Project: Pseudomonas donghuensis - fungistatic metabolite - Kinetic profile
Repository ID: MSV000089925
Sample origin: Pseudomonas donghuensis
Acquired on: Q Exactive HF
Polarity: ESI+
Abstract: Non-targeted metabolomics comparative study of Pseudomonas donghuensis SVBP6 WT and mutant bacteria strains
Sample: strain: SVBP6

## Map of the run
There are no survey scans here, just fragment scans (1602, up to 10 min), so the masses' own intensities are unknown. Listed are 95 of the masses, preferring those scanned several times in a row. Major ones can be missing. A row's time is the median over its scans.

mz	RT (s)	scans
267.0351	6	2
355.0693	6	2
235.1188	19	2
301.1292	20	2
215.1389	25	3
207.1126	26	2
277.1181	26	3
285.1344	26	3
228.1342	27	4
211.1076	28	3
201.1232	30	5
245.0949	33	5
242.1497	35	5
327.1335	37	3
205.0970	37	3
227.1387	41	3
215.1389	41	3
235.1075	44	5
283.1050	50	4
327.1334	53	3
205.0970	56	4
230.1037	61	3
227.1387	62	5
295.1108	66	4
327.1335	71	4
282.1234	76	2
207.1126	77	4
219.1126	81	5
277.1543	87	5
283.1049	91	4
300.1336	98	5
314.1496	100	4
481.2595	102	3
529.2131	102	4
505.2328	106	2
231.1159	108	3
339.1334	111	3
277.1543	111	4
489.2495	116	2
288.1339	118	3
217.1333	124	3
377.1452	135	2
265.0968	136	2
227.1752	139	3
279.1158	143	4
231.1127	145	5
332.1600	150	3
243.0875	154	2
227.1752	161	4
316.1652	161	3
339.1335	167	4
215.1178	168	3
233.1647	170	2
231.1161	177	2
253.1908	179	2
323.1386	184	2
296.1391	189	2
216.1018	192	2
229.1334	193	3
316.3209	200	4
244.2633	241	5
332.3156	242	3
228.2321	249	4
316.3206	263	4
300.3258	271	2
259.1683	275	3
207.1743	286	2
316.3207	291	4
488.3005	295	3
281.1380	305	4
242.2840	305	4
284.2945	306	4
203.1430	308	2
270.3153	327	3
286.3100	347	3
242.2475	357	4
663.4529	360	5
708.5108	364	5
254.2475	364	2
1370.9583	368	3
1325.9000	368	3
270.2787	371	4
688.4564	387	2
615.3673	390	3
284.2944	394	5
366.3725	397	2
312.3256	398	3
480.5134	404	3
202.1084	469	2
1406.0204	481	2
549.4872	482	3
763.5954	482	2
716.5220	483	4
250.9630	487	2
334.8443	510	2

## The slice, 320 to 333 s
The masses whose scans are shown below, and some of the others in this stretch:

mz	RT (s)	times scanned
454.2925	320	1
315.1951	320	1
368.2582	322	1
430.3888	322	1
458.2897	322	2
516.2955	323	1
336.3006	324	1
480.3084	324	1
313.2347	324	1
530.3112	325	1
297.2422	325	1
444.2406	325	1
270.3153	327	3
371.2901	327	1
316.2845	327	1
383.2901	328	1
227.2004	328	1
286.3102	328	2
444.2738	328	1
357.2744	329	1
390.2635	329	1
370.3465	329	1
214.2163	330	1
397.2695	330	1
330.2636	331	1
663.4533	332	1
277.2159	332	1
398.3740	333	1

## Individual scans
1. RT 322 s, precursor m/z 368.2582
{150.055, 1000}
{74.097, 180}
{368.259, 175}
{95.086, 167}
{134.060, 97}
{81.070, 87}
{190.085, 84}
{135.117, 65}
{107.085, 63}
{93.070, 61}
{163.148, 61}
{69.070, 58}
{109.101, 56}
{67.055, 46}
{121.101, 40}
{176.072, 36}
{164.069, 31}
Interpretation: Assigned product ions: 150.055 C8H8NO2+, 134.060 C8H8NO+, 95.086 C7H11+, 74.097 C4H12N+. Composition C24H34NO2+; not identified further.

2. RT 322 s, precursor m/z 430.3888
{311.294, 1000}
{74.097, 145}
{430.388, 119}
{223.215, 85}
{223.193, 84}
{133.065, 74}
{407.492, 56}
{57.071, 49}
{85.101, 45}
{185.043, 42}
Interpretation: Fragment formulas: 311.294 C20H39O2+, 74.097 C4H12N+. Tentative composition C25H52NO4+.

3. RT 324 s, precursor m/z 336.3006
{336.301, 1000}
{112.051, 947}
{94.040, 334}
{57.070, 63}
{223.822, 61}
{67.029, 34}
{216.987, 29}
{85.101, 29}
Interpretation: Assigned ions: 112.051 C4H6N3O+, 94.040 C4H4N3+, 57.070 C4H9+. Ion C20H38N3O+, likely [M+H]+ of C20H37N3O; structure open.
Structure candidates for C20H37N3O [M+H]+, most likely first:
CCCCCCCCCCCCCCCCNC(=O)c1cnc[nH]1 (in silico) (8%)
6-(hexadecylamino)-1H-pyrimidin-2-one, CCCCCCCCCCCCCCCCNc1ccnc(=O)[nH]1 (6%)
other (86%)

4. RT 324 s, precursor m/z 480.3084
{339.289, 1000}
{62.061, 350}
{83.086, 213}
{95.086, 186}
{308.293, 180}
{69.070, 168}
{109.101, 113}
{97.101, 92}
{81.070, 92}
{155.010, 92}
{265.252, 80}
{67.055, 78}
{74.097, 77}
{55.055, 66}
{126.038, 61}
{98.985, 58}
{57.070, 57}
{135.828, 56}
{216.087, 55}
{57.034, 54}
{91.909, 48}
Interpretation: Fragment formulas: 95.086 C7H11+, 83.086 C6H11+, 69.070 C5H9+, 62.061 C2H8NO+. Level 3: LPE 18:1 | C23H46NO7P | [M+H]+.

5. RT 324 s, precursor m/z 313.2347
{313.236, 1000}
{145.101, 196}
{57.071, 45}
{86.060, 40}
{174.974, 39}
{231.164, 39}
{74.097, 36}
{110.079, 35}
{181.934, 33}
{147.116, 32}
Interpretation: By mass alone: 86.060 C4H8NO+, 74.097 C4H12N+.

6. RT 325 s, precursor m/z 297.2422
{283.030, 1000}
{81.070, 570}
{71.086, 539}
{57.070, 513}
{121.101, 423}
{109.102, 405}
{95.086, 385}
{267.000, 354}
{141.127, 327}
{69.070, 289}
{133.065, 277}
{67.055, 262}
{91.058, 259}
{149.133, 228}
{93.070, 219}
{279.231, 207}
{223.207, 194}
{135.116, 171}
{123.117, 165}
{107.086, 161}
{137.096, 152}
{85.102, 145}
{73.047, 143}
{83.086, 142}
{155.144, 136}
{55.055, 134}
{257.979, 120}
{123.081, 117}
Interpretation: Assigned ions: 81.070 C6H9+, 71.086 C5H11+. Composition C18H33O3+; not identified further.

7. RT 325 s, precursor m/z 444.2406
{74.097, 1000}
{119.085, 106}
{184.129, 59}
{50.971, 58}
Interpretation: Tentative composition C26H35KN3O+. Another ion of the same compound would help confirm this.

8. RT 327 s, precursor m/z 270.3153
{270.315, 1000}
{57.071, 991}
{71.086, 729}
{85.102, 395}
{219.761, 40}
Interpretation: Fragments: 71.086 C5H11+, 57.071 C4H9+. Composition C18H40N+; not identified further.

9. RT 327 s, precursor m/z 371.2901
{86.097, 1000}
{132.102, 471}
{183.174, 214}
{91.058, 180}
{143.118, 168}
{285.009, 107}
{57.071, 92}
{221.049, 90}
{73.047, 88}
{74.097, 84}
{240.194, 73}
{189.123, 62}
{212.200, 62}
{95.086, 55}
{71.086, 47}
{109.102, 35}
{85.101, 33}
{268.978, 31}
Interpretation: Peaks explained: 132.102 C6H14NO2+, 86.097 C5H12N+. Composition C20H39N2O4+; not identified further.

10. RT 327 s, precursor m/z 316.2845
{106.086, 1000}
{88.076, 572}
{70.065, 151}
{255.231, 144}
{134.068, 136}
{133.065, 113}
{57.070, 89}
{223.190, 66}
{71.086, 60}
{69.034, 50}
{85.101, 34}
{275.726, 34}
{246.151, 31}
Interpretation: Peaks explained: 106.086 C4H12NO2+, 88.076 C4H10NO+, 70.065 C4H8N+. Likely N,N-bis(2-hydroxyethyl)tetradecanamide, CCCCCCCCCCCCCC(=O)N(CCO)CCO or a close isomer (C18H37NO3, [M+H]+). Likely class: Fatty Acyls.

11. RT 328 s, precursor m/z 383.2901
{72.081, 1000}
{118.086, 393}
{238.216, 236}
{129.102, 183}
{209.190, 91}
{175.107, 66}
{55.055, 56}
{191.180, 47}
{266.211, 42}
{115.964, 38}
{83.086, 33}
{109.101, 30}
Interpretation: Assigned ions: 238.216 C15H28NO+, 209.190 C14H25O+, 175.107 C7H15N2O3+, 129.102 C6H13N2O+, 118.086 C5H12NO2+, 72.081 C4H10N+. Ion C21H39N2O4+, likely [M+H]+ of C21H38N2O4; structure open.

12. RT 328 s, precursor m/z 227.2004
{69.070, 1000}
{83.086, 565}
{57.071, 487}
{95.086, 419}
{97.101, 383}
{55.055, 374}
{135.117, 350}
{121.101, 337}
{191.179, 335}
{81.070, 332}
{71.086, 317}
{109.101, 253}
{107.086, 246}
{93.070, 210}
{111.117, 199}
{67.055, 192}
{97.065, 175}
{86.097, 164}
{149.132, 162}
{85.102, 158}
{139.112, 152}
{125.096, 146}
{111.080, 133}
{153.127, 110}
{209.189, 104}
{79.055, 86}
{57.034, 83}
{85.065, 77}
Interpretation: Mass differences fit 2 H2O to 191.179. By mass alone: 97.101 C7H13+, 95.086 C7H11+, 83.086 C6H11+, 81.070 C6H9+, 71.086 C5H11+.

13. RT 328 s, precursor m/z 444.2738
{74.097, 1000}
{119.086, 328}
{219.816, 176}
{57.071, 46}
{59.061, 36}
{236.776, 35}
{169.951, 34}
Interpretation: Formula candidates: C26H38NO5+, score 0.54. If C26H38NO5+: assigned ions: 119.086 C9H11+, 74.097 C4H12N+, 57.071 C4H9+.

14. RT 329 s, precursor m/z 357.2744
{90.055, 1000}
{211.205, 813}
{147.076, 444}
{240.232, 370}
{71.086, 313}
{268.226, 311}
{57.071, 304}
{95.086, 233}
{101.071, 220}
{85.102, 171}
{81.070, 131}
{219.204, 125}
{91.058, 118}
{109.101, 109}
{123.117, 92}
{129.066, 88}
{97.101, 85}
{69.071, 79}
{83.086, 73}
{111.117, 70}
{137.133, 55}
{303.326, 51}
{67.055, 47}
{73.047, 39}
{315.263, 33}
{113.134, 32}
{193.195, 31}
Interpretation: Assigned product ions: 211.205 C14H27O+, 90.055 C3H8NO2+. Ion C19H37N2O4+, likely [M+H]+ of C19H36N2O4; structure open.
Structure candidates for C19H36N2O4 [M+H]+, most likely first:
CCCCCCCCCCCCCC(=O)NCC(=O)NC(C)C(=O)O (in silico) (13%)
CCCCCCCCCCCCCC(=O)NC(C)C(=O)NCC(=O)O (in silico) (9%)
other (78%)

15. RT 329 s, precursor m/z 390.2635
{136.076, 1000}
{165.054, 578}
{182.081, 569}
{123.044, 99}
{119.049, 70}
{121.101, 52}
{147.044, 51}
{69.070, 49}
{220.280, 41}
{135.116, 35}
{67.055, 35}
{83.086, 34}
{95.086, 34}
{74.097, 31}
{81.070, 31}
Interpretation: Assigned product ions: 182.081 C9H12NO3+, 165.054 C9H9O3+, 136.076 C8H10NO+. Tentatively the lipid FA 14:1 amide of tyrosine (C23H35NO4, [M+H]+).

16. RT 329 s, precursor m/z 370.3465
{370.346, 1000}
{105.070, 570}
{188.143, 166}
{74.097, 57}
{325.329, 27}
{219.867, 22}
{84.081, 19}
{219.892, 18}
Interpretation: Fragment formulas: 188.143 C13H18N+, 105.070 C8H9+, 74.097 C4H12N+. Tentative composition C26H44N+.

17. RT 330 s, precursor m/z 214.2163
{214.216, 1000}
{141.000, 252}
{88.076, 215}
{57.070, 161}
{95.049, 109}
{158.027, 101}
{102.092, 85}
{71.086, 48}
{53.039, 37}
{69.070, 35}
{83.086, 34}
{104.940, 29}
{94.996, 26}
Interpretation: Fragments: 102.092 C5H12NO+, 88.076 C4H10NO+, 71.086 C5H11+, 57.070 C4H9+. Ion C13H28NO+, likely [M+H]+ of C13H27NO; structure open.
Structure candidates for C13H27NO [M+H]+, most likely first:
Tridecanamide, CCCCCCCCCCCCC(N)=O (50%)
other (50%)

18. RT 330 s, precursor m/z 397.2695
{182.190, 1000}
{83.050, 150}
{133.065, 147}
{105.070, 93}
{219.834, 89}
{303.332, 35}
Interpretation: Formula candidates: C21H37N2O5+, score 0.90. Top candidate: [M+H]+ of C21H36N2O5. If C21H37N2O5+: fragments: 182.190 C12H24N+, 133.065 C9H9O+, 105.070 C8H9+, 83.050 C5H7O+.

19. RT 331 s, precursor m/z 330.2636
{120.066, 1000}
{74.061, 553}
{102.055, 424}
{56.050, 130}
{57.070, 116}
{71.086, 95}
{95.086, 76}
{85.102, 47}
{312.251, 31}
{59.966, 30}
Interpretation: Fragment formulas: 120.066 C4H10NO3+, 74.061 C3H8NO+. Ion C18H36NO4+, likely [M+H]+ of C18H35NO4; structure open.
Structure candidates for C18H35NO4 [M+H]+, most likely first:
2-[2-hydroxyethyl(tetradecanoyl)amino]acetic acid, CCCCCCCCCCCCCC(=O)N(CCO)CC(=O)O (43%)
Thr-C14:0, CCCCCCCCCCCCCC(=O)NC(C(=O)O)C(C)O (5%)
other (52%)

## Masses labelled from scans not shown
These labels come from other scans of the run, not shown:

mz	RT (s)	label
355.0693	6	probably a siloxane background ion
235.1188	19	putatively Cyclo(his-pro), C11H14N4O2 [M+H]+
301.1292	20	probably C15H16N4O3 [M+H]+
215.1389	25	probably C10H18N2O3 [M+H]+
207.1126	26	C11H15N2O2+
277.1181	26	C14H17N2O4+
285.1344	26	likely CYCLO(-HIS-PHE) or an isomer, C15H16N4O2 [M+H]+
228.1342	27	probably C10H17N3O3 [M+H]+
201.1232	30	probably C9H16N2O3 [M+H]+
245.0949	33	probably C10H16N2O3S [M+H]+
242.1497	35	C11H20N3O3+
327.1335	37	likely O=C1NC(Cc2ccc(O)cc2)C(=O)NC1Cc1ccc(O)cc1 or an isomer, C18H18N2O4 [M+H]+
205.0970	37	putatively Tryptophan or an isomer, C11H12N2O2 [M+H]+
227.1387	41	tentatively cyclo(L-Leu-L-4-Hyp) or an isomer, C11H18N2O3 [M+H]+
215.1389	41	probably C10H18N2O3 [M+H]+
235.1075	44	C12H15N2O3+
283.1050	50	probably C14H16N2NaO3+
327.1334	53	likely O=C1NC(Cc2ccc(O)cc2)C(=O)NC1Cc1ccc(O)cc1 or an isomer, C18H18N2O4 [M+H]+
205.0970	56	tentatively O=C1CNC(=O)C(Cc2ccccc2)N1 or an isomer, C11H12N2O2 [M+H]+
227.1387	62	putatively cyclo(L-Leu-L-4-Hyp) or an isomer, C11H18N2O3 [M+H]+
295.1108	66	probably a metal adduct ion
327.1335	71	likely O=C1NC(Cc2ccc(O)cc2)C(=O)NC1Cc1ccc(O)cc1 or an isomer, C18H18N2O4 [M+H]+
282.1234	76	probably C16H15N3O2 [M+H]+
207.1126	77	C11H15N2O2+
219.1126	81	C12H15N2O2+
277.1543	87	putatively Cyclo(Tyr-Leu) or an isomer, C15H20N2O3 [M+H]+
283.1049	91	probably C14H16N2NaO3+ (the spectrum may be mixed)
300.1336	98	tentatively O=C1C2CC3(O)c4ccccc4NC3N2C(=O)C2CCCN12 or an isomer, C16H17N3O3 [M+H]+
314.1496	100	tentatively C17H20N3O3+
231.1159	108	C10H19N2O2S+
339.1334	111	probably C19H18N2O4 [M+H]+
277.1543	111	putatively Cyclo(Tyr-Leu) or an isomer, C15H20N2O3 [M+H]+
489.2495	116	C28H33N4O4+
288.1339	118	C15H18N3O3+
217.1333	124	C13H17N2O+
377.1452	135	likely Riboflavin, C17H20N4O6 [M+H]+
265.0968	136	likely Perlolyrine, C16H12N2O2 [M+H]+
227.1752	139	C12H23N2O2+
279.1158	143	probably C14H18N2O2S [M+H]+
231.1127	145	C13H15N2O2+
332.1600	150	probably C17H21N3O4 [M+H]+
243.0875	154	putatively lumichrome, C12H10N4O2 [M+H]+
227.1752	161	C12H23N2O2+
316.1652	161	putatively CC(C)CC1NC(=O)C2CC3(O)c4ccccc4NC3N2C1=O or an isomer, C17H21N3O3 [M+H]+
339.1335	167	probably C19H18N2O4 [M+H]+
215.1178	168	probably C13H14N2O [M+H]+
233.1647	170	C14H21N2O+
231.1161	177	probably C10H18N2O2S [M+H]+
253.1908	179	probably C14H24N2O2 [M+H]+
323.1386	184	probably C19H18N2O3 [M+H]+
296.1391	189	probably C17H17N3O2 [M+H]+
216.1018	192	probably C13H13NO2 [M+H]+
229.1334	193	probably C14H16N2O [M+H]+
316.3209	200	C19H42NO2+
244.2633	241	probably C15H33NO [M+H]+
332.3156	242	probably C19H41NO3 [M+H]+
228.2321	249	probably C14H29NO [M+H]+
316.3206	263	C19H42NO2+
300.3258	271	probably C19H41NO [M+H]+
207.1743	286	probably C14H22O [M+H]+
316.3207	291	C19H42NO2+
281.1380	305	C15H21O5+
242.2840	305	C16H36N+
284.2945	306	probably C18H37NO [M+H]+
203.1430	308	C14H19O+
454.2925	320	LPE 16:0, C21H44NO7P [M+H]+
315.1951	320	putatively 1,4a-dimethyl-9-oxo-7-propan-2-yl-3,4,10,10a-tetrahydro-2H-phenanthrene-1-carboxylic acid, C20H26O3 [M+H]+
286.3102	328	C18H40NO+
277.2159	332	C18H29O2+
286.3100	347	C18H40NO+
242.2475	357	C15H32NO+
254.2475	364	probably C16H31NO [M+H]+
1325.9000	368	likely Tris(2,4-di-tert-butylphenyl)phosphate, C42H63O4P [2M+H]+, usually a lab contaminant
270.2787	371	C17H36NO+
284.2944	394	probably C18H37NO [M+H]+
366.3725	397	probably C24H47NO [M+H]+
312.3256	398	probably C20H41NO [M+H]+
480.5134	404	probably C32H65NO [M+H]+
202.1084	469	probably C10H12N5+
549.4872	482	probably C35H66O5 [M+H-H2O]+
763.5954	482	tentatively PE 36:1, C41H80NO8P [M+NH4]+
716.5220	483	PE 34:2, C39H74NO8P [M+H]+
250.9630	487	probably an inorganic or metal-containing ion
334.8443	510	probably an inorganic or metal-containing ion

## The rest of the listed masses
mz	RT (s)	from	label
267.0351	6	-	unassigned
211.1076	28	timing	probably [M+H-NH3]+ of the molecule that gives 228.1342 (C10H17N3O3)
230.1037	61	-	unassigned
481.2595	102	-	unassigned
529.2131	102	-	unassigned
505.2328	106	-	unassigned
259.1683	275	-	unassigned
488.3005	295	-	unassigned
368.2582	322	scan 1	C24H34NO2+
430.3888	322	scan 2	tentatively C25H52NO4+
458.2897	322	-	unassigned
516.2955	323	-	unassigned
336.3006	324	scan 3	probably C20H37N3O [M+H]+
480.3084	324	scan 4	LPE 18:1, C23H46NO7P [M+H]+
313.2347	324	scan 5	unassigned
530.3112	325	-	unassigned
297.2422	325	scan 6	C18H33O3+
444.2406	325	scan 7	tentatively C26H35KN3O+
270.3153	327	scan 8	C18H40N+
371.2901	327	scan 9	C20H39N2O4+
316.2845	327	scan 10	likely N,N-bis(2-hydroxyethyl)tetradecanamide or an isomer, C18H37NO3 [M+H]+, usually a lab contaminant
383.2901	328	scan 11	probably C21H38N2O4 [M+H]+
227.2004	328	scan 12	unassigned
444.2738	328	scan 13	unassigned
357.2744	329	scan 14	probably C19H36N2O4 [M+H]+
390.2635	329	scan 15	tentatively FA 14:1 amide of tyrosine, C23H35NO4 [M+H]+
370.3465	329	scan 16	tentatively C26H44N+
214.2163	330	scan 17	probably C13H27NO [M+H]+
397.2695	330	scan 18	unassigned
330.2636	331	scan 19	probably C18H35NO4 [M+H]+
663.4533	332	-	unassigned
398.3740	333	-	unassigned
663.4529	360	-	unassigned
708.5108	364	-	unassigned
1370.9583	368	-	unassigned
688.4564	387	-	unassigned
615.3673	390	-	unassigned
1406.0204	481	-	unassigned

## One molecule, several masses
- At 27 s, 2 masses probably come from one molecule, C10H17N3O3: 228.1342 [M+H]+ and 211.1076 [M+H-NH3]+.